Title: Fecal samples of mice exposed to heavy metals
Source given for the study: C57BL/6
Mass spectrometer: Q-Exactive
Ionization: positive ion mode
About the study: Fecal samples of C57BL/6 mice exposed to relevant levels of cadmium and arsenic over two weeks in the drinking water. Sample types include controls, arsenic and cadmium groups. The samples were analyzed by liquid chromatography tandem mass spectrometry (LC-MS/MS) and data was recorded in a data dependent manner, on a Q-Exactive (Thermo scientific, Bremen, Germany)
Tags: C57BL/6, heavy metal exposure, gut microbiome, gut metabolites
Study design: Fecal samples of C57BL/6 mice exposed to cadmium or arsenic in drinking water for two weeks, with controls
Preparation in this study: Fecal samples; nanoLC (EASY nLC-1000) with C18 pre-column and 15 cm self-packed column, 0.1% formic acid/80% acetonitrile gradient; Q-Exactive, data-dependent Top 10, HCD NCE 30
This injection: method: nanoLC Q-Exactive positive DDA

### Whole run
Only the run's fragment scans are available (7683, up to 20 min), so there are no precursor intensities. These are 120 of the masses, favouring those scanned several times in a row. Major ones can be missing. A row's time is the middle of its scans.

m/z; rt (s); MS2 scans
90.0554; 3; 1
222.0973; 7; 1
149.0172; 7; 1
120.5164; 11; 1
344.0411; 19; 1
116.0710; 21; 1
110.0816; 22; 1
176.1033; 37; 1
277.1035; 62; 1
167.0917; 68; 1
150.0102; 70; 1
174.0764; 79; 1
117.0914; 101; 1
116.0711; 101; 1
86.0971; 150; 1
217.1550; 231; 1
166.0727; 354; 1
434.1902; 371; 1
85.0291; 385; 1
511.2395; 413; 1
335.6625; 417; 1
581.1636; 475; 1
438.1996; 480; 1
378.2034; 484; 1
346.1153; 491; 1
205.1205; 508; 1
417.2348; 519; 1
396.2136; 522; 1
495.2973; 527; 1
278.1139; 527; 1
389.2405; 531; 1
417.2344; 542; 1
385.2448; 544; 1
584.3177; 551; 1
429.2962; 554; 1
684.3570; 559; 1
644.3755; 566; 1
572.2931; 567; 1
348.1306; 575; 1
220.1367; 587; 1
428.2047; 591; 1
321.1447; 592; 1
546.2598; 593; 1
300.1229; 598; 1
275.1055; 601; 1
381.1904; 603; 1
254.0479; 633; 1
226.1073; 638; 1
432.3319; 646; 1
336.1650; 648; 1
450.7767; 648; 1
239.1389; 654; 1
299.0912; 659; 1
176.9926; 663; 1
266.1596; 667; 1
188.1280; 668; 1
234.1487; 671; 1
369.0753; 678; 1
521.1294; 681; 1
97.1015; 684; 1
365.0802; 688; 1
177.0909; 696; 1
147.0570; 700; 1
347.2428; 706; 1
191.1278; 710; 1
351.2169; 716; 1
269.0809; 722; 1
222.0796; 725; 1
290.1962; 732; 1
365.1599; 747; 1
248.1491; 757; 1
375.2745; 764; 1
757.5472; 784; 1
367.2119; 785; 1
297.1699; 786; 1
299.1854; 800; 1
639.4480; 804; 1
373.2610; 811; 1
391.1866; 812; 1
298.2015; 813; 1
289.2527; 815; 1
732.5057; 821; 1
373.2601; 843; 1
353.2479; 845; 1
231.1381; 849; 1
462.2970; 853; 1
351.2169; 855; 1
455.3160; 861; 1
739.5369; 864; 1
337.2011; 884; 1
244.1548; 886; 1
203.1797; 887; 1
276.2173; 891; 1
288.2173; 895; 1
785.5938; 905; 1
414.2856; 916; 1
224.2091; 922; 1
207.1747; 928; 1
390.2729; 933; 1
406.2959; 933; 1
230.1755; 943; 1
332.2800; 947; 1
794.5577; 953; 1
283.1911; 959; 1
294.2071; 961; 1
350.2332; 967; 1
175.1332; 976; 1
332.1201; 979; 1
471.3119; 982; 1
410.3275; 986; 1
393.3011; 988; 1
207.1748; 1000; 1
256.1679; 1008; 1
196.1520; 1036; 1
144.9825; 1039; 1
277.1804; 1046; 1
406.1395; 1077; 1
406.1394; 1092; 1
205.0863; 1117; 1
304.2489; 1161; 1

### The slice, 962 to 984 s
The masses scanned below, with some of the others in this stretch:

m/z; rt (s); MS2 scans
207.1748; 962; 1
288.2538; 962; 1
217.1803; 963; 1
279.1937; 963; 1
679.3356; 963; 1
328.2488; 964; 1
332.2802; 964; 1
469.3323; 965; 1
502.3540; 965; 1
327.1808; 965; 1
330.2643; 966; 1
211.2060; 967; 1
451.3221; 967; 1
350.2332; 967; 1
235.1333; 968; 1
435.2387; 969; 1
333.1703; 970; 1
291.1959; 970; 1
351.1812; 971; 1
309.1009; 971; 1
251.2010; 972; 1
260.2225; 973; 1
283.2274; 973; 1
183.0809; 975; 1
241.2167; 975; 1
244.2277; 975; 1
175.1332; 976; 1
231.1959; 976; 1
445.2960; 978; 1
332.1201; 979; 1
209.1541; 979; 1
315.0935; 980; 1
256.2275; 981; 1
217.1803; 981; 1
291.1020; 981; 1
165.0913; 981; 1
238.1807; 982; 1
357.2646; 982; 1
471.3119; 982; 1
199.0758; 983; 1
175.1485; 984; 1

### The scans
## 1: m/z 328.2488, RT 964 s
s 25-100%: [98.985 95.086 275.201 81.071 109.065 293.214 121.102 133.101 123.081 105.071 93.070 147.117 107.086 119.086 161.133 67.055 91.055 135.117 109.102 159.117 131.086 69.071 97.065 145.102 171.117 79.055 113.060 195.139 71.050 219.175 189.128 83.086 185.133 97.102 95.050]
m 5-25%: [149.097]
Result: Likely formula C18H30O4 ([M+NH4]+, ion C18H34NO4+).
Peak assignments:
- m/z 67.055 C5H7+
- m/z 69.071 C5H9+
- m/z 71.050 C4H7O+
- m/z 79.055 C6H7+
- m/z 81.071 C6H9+
- m/z 83.086 C6H11+
- m/z 91.055 C7H7+
- m/z 93.070 C7H9+
- m/z 95.050 C6H7O+
- m/z 95.086 C7H11+
- m/z 97.065 C6H9O+
- m/z 97.102 C7H13+
- m/z 105.071 C8H9+
- m/z 107.086 C8H11+
- m/z 109.065 C7H9O+
- m/z 109.102 C8H13+
- m/z 113.060 C6H9O2+
- m/z 119.086 C9H11+
- m/z 121.102 C9H13+
- m/z 123.081 C8H11O+
- m/z 131.086 C10H11+
- m/z 133.101 C10H13+
- m/z 135.117 C10H15+
- m/z 145.102 C11H13+
- m/z 147.117 C11H15+
- m/z 149.097 C10H13O+
- m/z 159.117 C12H15+
- m/z 161.133 C12H17+
- m/z 171.117 C13H15+
- m/z 195.139 C12H19O2+
- m/z 219.175 C15H23O+
- m/z 275.201 C18H27O2+ loss of 2 H2O + NH3

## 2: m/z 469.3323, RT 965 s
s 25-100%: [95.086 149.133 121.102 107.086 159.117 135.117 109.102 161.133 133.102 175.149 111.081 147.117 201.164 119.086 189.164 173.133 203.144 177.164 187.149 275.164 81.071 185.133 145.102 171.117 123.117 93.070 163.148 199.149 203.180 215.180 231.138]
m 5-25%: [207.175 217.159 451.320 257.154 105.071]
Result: Composition C30H45O4+; not identified further. Likely class: Prenol lipids.
Peak assignments:
- m/z 81.071 C6H9+
- m/z 93.070 C7H9+
- m/z 95.086 C7H11+
- m/z 105.071 C8H9+
- m/z 107.086 C8H11+
- m/z 109.102 C8H13+
- m/z 111.081 C7H11O+
- m/z 119.086 C9H11+
- m/z 121.102 C9H13+
- m/z 123.117 C9H15+
- m/z 133.102 C10H13+
- m/z 135.117 C10H15+
- m/z 145.102 C11H13+
- m/z 147.117 C11H15+
- m/z 149.133 C11H17+
- m/z 159.117 C12H15+
- m/z 161.133 C12H17+
- m/z 163.148 C12H19+
- m/z 171.117 C13H15+
- m/z 173.133 C13H17+
- m/z 175.149 C13H19+
- m/z 177.164 C13H21+
- m/z 185.133 C14H17+
- m/z 187.149 C14H19+
- m/z 189.164 C14H21+
- m/z 199.149 C15H19+
- m/z 201.164 C15H21+
- m/z 203.144 C14H19O+
- m/z 203.180 C15H23+
- m/z 207.175 C14H23O+
- m/z 215.180 C16H23+
- m/z 217.159 C15H21O+
- m/z 231.138 C15H19O2+
- m/z 257.154 C17H21O2+
- m/z 275.164 C17H23O3+
- m/z 451.320 C30H43O3+ loss of H2O

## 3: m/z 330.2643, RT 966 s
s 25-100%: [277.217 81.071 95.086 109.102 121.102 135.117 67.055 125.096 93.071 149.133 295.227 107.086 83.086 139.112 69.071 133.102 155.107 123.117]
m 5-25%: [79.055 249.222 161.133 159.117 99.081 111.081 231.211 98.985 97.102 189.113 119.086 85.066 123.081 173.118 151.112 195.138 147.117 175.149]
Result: Likely formula C18H32O4 ([M+NH4]+, ion C18H36NO4+).
Peak assignments:
- m/z 67.055 C5H7+
- m/z 69.071 C5H9+
- m/z 79.055 C6H7+
- m/z 81.071 C6H9+
- m/z 83.086 C6H11+
- m/z 85.066 C5H9O+
- m/z 93.071 C7H9+
- m/z 95.086 C7H11+
- m/z 97.102 C7H13+
- m/z 99.081 C6H11O+
- m/z 107.086 C8H11+
- m/z 109.102 C8H13+
- m/z 111.081 C7H11O+
- m/z 119.086 C9H11+
- m/z 121.102 C9H13+
- m/z 123.081 C8H11O+
- m/z 123.117 C9H15+
- m/z 125.096 C8H13O+
- m/z 133.102 C10H13+
- m/z 135.117 C10H15+
- m/z 139.112 C9H15O+
- m/z 147.117 C11H15+
- m/z 149.133 C11H17+
- m/z 151.112 C10H15O+
- m/z 155.107 C9H15O2+
- m/z 159.117 C12H15+
- m/z 161.133 C12H17+
- m/z 173.118 C9H17O3+
- m/z 175.149 C13H19+
- m/z 189.113 C9H17O4+
- m/z 231.211 C17H27+
- m/z 249.222 C17H29O+
- m/z 277.217 C18H29O2+ loss of 2 H2O + NH3
- m/z 295.227 C18H31O3+ loss of H2O + NH3

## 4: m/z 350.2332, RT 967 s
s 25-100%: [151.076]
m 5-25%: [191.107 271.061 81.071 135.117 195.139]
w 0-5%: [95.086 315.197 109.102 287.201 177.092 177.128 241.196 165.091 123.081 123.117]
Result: Tentatively 7'-carboxy-gamma-tocotrienol, CC(=CCCC1(C)CCc2cc(O)c(C)c(C)c2O1)CCC(=O)O or a related isomer (C20H28O4, [M+NH4]+).
Peak assignments:
- m/z 81.071 C6H9+
- m/z 95.086 C7H11+
- m/z 109.102 C8H13+
- m/z 135.117 C10H15+
- m/z 151.076 C9H11O2+
- m/z 191.107 C12H15O2+
- m/z 195.139 C12H19O2+
- m/z 287.201 C19H27O2+ loss of CH5NO2
- m/z 315.197 C20H27O3+ loss of H2O + NH3
Chance of each structure for C20H28O4 [M+NH4]+:
- 0.38 7'-carboxy-gamma-tocotrienol, CC(=CCCC1(C)CCc2cc(O)c(C)c(C)c2O1)CCC(=O)O
- 0.62 not listed

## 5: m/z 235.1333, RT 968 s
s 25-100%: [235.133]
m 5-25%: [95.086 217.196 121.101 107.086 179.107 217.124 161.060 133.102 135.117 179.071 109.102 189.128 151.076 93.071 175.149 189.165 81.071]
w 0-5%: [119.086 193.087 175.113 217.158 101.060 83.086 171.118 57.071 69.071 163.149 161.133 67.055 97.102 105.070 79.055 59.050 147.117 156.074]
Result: Composition C14H19O3+; not identified further.
Peak assignments:
- m/z 57.071 C4H9+
- m/z 59.050 C3H7O+
- m/z 67.055 C5H7+
- m/z 69.071 C5H9+
- m/z 79.055 C6H7+
- m/z 81.071 C6H9+
- m/z 83.086 C6H11+
- m/z 93.071 C7H9+
- m/z 95.086 C7H11+
- m/z 97.102 C7H13+
- m/z 101.060 C5H9O2+
- m/z 105.070 C8H9+
- m/z 107.086 C8H11+
- m/z 109.102 C8H13+
- m/z 119.086 C9H11+
- m/z 121.101 C9H13+
- m/z 133.102 C10H13+
- m/z 135.117 C10H15+
- m/z 147.117 C11H15+ loss of C3H4O3
- m/z 151.076 C9H11O2+ loss of C5H8O
- m/z 161.060 C10H9O2+ loss of C4H10O
- m/z 161.133 C12H17+ loss of C2H2O3
- m/z 163.149 C12H19+ loss of C2O3
- m/z 171.118 C13H15+ loss of CH2O2 + H2O
- m/z 175.113 C12H15O+ loss of C2H4O2
- m/z 179.071 C10H11O3+ loss of C4H8
- m/z 179.107 C11H15O2+ loss of C3H4O
- m/z 189.128 C13H17O+ loss of CH2O2
- m/z 193.087 C11H13O3+ loss of C3H6
- m/z 217.124 C14H17O2+ loss of H2O
- m/z 235.133 C14H19O3+ (precursor)

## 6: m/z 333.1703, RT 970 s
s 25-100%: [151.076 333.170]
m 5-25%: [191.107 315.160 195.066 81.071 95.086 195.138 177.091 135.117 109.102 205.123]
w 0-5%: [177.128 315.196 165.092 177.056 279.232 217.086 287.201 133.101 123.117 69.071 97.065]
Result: Composition C19H25O5+; not identified further.
Peak assignments:
- m/z 81.071 C6H9+
- m/z 95.086 C7H11+
- m/z 109.102 C8H13+
- m/z 135.117 C10H15+
- m/z 151.076 C9H11O2+
- m/z 165.092 C10H13O2+
- m/z 177.056 C10H9O3+
- m/z 177.091 C11H13O2+
- m/z 177.128 C12H17O+
- m/z 191.107 C12H15O2+
- m/z 195.066 C10H11O4+
- m/z 195.138 C12H19O2+
- m/z 205.123 C13H17O2+
- m/z 315.160 C19H23O4+ loss of H2O
- m/z 333.170 C19H25O5+ (precursor)

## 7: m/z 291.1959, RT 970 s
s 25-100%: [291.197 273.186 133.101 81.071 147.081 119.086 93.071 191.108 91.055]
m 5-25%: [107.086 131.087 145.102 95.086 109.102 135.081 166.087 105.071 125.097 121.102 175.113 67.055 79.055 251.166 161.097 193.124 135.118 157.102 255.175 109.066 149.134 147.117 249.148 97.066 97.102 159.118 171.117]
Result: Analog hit: FA 18:2;O3 | [M+H-2H2O]+ | delta -2.0157 | -H2. That gives C18H27O3+. Treat the relationship as a lead only.
Peak assignments:
- m/z 67.055 C5H7+
- m/z 79.055 C6H7+
- m/z 81.071 C6H9+
- m/z 91.055 C7H7+
- m/z 93.071 C7H9+
- m/z 95.086 C7H11+
- m/z 97.066 C6H9O+
- m/z 97.102 C7H13+
- m/z 105.071 C8H9+
- m/z 107.086 C8H11+
- m/z 109.066 C7H9O+
- m/z 109.102 C8H13+
- m/z 119.086 C9H11+
- m/z 121.102 C9H13+
- m/z 125.097 C8H13O+
- m/z 131.087 C10H11+
- m/z 133.101 C10H13+
- m/z 135.081 C9H11O+
- m/z 135.118 C10H15+
- m/z 145.102 C11H13+
- m/z 147.081 C10H11O+
- m/z 147.117 C11H15+
- m/z 149.134 C11H17+
- m/z 157.102 C12H13+
- m/z 159.118 C12H15+
- m/z 161.097 C11H13O+
- m/z 171.117 C13H15+
- m/z 255.175 C18H23O+ loss of 2 H2O
- m/z 273.186 C18H25O2+ loss of H2O
- m/z 291.197 C18H27O3+ (precursor)

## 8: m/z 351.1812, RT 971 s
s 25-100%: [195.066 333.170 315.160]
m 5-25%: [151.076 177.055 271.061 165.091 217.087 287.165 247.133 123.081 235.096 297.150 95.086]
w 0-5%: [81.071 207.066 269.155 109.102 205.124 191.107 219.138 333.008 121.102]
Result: Likely formula C19H26O6 ([M+H]+, ion C19H27O6+).
Peak assignments:
- m/z 81.071 C6H9+
- m/z 95.086 C7H11+
- m/z 123.081 C8H11O+
- m/z 151.076 C9H11O2+
- m/z 165.091 C10H13O2+
- m/z 177.055 C10H9O3+
- m/z 195.066 C10H11O4+
- m/z 207.066 C11H11O4+
- m/z 217.087 C13H13O3+
- m/z 235.096 C13H15O4+
- m/z 247.133 C15H19O3+
- m/z 269.155 C18H21O2+
- m/z 287.165 C18H23O3+ loss of CH2O2 + H2O
- m/z 297.150 C19H21O3+ loss of 3 H2O
- m/z 315.160 C19H23O4+ loss of 2 H2O
- m/z 333.170 C19H25O5+ loss of H2O

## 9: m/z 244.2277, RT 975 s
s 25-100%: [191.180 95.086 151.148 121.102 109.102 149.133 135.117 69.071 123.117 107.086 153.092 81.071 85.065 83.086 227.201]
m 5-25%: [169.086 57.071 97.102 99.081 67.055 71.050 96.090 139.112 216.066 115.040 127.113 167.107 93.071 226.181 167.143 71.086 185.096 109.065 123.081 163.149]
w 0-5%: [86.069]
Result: Composition C14H30NO2+; not identified further.
Peak assignments:
- m/z 57.071 C4H9+
- m/z 67.055 C5H7+
- m/z 69.071 C5H9+
- m/z 71.050 C4H7O+
- m/z 71.086 C5H11+
- m/z 81.071 C6H9+
- m/z 83.086 C6H11+
- m/z 85.065 C5H9O+
- m/z 93.071 C7H9+
- m/z 95.086 C7H11+
- m/z 97.102 C7H13+
- m/z 99.081 C6H11O+
- m/z 107.086 C8H11+
- m/z 109.065 C7H9O+
- m/z 109.102 C8H13+
- m/z 121.102 C9H13+
- m/z 123.081 C8H11O+
- m/z 123.117 C9H15+
- m/z 127.113 C8H15O+
- m/z 149.133 C11H17+
- m/z 151.148 C11H19+
- m/z 163.149 C12H19+
- m/z 167.143 C11H19O+
- m/z 191.180 C14H23+ loss of 2 H2O + NH3
- m/z 227.201 C14H27O2+ loss of NH3

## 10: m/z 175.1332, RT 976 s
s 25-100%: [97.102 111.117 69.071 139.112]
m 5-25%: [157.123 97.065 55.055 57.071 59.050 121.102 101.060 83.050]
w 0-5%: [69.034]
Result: Likely formula C9H18O3 ([M+H]+, ion C9H19O3+).
Peak assignments:
- m/z 55.055 C4H7+
- m/z 57.071 C4H9+
- m/z 59.050 C3H7O+
- m/z 69.071 C5H9+
- m/z 83.050 C5H7O+
- m/z 97.065 C6H9O+
- m/z 97.102 C7H13+ loss of C2H6O3
- m/z 101.060 C5H9O2+ loss of C4H10O
- m/z 111.117 C8H15+ loss of CH2O2 + H2O
- m/z 121.102 C9H13+ loss of 3 H2O
- m/z 139.112 C9H15O+ loss of 2 H2O
- m/z 157.123 C9H17O2+ loss of H2O
Chance of each structure for C9H18O3 [M+H]+:
- 0.06 Nonanoic acid, 3-hydroxy-, (S)-, CCCCCCC(O)CC(=O)O
- 0.05 3-hydroxy-4-methyloctanoic acid, CCCCC(C)C(O)CC(=O)O
- 0.89 not listed

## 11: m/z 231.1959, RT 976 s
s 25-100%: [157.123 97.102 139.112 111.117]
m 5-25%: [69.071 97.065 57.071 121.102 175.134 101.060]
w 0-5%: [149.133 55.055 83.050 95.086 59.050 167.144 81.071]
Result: Likely formula C13H26O3 ([M+H]+, ion C13H27O3+).
Peak assignments:
- m/z 55.055 C4H7+
- m/z 57.071 C4H9+
- m/z 69.071 C5H9+
- m/z 83.050 C5H7O+
- m/z 97.065 C6H9O+
- m/z 97.102 C7H13+
- m/z 101.060 C5H9O2+
- m/z 111.117 C8H15+
- m/z 121.102 C9H13+
- m/z 149.133 C11H17+
- m/z 157.123 C9H17O2+ loss of C4H10O
- m/z 175.134 C9H19O3+ loss of C4H8

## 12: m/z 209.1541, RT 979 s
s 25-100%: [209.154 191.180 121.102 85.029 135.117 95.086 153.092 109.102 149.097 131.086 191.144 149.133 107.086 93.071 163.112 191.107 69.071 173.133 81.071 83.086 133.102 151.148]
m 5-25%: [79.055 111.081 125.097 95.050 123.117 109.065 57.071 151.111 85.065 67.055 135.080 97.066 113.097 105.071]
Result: Composition C13H21O2+; not identified further.
Peak assignments:
- m/z 57.071 C4H9+
- m/z 67.055 C5H7+
- m/z 69.071 C5H9+
- m/z 79.055 C6H7+
- m/z 81.071 C6H9+
- m/z 83.086 C6H11+
- m/z 85.029 C4H5O2+
- m/z 85.065 C5H9O+
- m/z 93.071 C7H9+
- m/z 95.050 C6H7O+
- m/z 95.086 C7H11+
- m/z 97.066 C6H9O+
- m/z 105.071 C8H9+
- m/z 107.086 C8H11+
- m/z 109.065 C7H9O+
- m/z 109.102 C8H13+
- m/z 111.081 C7H11O+ loss of C6H10O
- m/z 113.097 C7H13O+ loss of C6H8O
- m/z 121.102 C9H13+ loss of C4H8O2
- m/z 123.117 C9H15+ loss of C4H6O2
- m/z 125.097 C8H13O+ loss of C5H8O
- m/z 131.086 C10H11+
- m/z 133.102 C10H13+ loss of C3H8O2
- m/z 135.080 C9H11O+ loss of C4H10O
- m/z 135.117 C10H15+ loss of C3H6O2
- m/z 149.097 C10H13O+ loss of C3H8O
- m/z 149.133 C11H17+ loss of C2H4O2
- m/z 151.148 C11H19+ loss of C2H2O2
- m/z 153.092 C9H13O2+ loss of C4H8
- m/z 163.112 C11H15O+ loss of C2H6O
- m/z 173.133 C13H17+ loss of 2 H2O
- m/z 191.144 C13H19O+ loss of H2O
- m/z 209.154 C13H21O2+ (precursor)

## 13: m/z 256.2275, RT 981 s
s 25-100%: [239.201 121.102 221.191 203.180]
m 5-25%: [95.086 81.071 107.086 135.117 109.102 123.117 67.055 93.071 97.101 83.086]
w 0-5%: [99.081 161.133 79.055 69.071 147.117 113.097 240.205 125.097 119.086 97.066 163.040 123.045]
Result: Composition C15H30NO2+; not identified further.
Peak assignments:
- m/z 67.055 C5H7+
- m/z 69.071 C5H9+
- m/z 79.055 C6H7+
- m/z 81.071 C6H9+
- m/z 83.086 C6H11+
- m/z 93.071 C7H9+
- m/z 95.086 C7H11+
- m/z 97.101 C7H13+
- m/z 99.081 C6H11O+
- m/z 107.086 C8H11+
- m/z 109.102 C8H13+
- m/z 121.102 C9H13+
- m/z 123.117 C9H15+
- m/z 135.117 C10H15+
- m/z 161.133 C12H17+
- m/z 203.180 C15H23+ loss of 2 H2O + NH3
- m/z 221.191 C15H25O+ loss of H2O + NH3
- m/z 239.201 C15H27O2+ loss of NH3

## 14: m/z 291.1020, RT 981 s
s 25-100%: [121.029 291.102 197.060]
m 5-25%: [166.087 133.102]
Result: Likely formula C19H14O3 ([M+H]+, ion C19H15O3+). Likely class: Benzene and substituted derivatives.
Peak assignments:
- m/z 121.029 C7H5O2+
- m/z 197.060 C13H9O2+ loss of C6H6O
- m/z 291.102 C19H15O3+ (precursor)
Chance of each structure for C19H14O3 [M+H]+:
- 0.13 (4-hydroxyphenyl)-(4-phenoxyphenyl)methanone, O=C(c1ccc(O)cc1)c1ccc(Oc2ccccc2)cc1
- 0.10 (4-hydroxyphenyl)-[4-(4-hydroxyphenyl)phenyl]methanone, O=C(c1ccc(O)cc1)c1ccc(-c2ccc(O)cc2)cc1
- 0.05 (2-hydroxyphenyl)-(4-phenoxyphenyl)methanone, O=C(c1ccc(Oc2ccccc2)cc1)c1ccccc1O
- 0.03 (4-hydroxyphenyl)-(4-hydroxy-3-phenylphenyl)methanone, O=C(c1ccc(O)cc1)c1ccc(O)c(-c2ccccc2)c1
- 0.69 not listed

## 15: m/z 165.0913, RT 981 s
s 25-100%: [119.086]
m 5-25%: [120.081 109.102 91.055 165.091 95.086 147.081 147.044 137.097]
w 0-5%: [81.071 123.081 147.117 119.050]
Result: The ion is best explained as C10H13O2+.
Peak assignments:
- m/z 81.071 C6H9+ loss of C4H4O2
- m/z 91.055 C7H7+ loss of C3H6O2
- m/z 95.086 C7H11+ loss of C3H2O2
- m/z 109.102 C8H13+ loss of C2O2
- m/z 119.086 C9H11+ loss of CH2O2
- m/z 123.081 C8H11O+ loss of C2H2O
- m/z 137.097 C9H13O+ loss of CO
- m/z 147.081 C10H11O+ loss of H2O
- m/z 165.091 C10H13O2+ (precursor)

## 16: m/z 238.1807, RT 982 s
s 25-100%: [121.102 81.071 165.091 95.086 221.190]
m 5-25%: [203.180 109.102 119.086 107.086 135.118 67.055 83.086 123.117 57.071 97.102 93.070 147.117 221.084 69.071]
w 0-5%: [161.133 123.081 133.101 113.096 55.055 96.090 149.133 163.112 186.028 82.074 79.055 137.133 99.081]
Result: Likely formula C14H20O2 ([M+NH4]+, ion C14H24NO2+).
Peak assignments:
- m/z 55.055 C4H7+
- m/z 57.071 C4H9+
- m/z 67.055 C5H7+
- m/z 69.071 C5H9+
- m/z 81.071 C6H9+
- m/z 83.086 C6H11+
- m/z 93.070 C7H9+
- m/z 95.086 C7H11+
- m/z 97.102 C7H13+
- m/z 107.086 C8H11+
- m/z 109.102 C8H13+
- m/z 113.096 C7H13O+
- m/z 119.086 C9H11+
- m/z 121.102 C9H13+
- m/z 123.081 C8H11O+
- m/z 123.117 C9H15+
- m/z 133.101 C10H13+
- m/z 135.118 C10H15+
- m/z 147.117 C11H15+ loss of C3H9NO2
- m/z 161.133 C12H17+ loss of C2H7NO2
- m/z 165.091 C10H13O2+ loss of C4H11N

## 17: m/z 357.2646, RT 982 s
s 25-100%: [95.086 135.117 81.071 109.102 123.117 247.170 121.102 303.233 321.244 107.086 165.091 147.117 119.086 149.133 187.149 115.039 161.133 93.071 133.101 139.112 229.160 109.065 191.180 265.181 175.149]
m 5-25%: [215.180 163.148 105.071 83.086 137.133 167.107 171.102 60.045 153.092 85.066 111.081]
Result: Likely formula C20H36O5 ([M+H]+, ion C20H37O5+).
Peak assignments:
- m/z 81.071 C6H9+
- m/z 83.086 C6H11+
- m/z 85.066 C5H9O+
- m/z 93.071 C7H9+
- m/z 95.086 C7H11+
- m/z 105.071 C8H9+
- m/z 107.086 C8H11+
- m/z 109.065 C7H9O+
- m/z 109.102 C8H13+
- m/z 111.081 C7H11O+
- m/z 115.039 C5H7O3+
- m/z 119.086 C9H11+
- m/z 121.102 C9H13+
- m/z 123.117 C9H15+
- m/z 133.101 C10H13+
- m/z 135.117 C10H15+
- m/z 137.133 C10H17+
- m/z 139.112 C9H15O+
- m/z 147.117 C11H15+
- m/z 149.133 C11H17+
- m/z 153.092 C9H13O2+
- m/z 161.133 C12H17+
- m/z 163.148 C12H19+
- m/z 165.091 C10H13O2+
- m/z 167.107 C10H15O2+
- m/z 171.102 C9H15O3+
- m/z 175.149 C13H19+
- m/z 187.149 C14H19+
- m/z 191.180 C14H23+
- m/z 303.233 C20H31O2+ loss of 3 H2O
- m/z 321.244 C20H33O3+ loss of 2 H2O

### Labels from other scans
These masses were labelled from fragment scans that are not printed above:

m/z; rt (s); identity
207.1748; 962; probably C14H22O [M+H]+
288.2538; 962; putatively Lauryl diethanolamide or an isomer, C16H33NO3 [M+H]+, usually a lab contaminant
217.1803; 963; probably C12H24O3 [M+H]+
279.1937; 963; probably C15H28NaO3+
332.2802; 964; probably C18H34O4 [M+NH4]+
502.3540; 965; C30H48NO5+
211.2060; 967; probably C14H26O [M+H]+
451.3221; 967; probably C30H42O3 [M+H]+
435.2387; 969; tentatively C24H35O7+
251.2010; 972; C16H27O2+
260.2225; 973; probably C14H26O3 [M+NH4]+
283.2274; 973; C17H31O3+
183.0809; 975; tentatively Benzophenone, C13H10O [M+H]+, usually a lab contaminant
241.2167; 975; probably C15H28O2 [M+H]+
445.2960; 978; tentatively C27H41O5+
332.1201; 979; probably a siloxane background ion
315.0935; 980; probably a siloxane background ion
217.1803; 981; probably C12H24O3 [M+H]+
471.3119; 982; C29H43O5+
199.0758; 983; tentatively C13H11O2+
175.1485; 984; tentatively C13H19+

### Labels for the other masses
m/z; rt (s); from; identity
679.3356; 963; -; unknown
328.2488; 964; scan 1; probably C18H30O4 [M+NH4]+
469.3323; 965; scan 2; C30H45O4+
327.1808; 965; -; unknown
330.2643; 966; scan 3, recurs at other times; probably C18H32O4 [M+NH4]+ (perhaps background, or a peak's tail)
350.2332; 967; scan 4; tentatively 7'-carboxy-gamma-tocotrienol or an isomer, C20H28O4 [M+NH4]+
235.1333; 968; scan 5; C14H19O3+
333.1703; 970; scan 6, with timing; probably [M+H-H2O]+ of the molecule that gives 351.1812 (C19H26O6)
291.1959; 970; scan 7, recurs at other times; C18H27O3+ (perhaps background, or a peak's tail)
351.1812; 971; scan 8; probably C19H26O6 [M+H]+
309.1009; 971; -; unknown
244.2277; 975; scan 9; C14H30NO2+
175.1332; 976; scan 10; probably C9H18O3 [M+H]+
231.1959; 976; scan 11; probably C13H26O3 [M+H]+
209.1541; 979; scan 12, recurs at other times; C13H21O2+ (perhaps background, or a peak's tail)
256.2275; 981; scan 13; C15H30NO2+
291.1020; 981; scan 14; probably C19H14O3 [M+H]+
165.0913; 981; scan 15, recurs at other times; C10H13O2+ (perhaps background, or a peak's tail)
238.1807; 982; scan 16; probably C14H20O2 [M+NH4]+
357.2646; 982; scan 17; probably C20H36O5 [M+H]+

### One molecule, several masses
- At 971 s, 2 masses probably come from one molecule, C19H26O6: 351.1812 [M+H]+ and 333.1703 [M+H-H2O]+.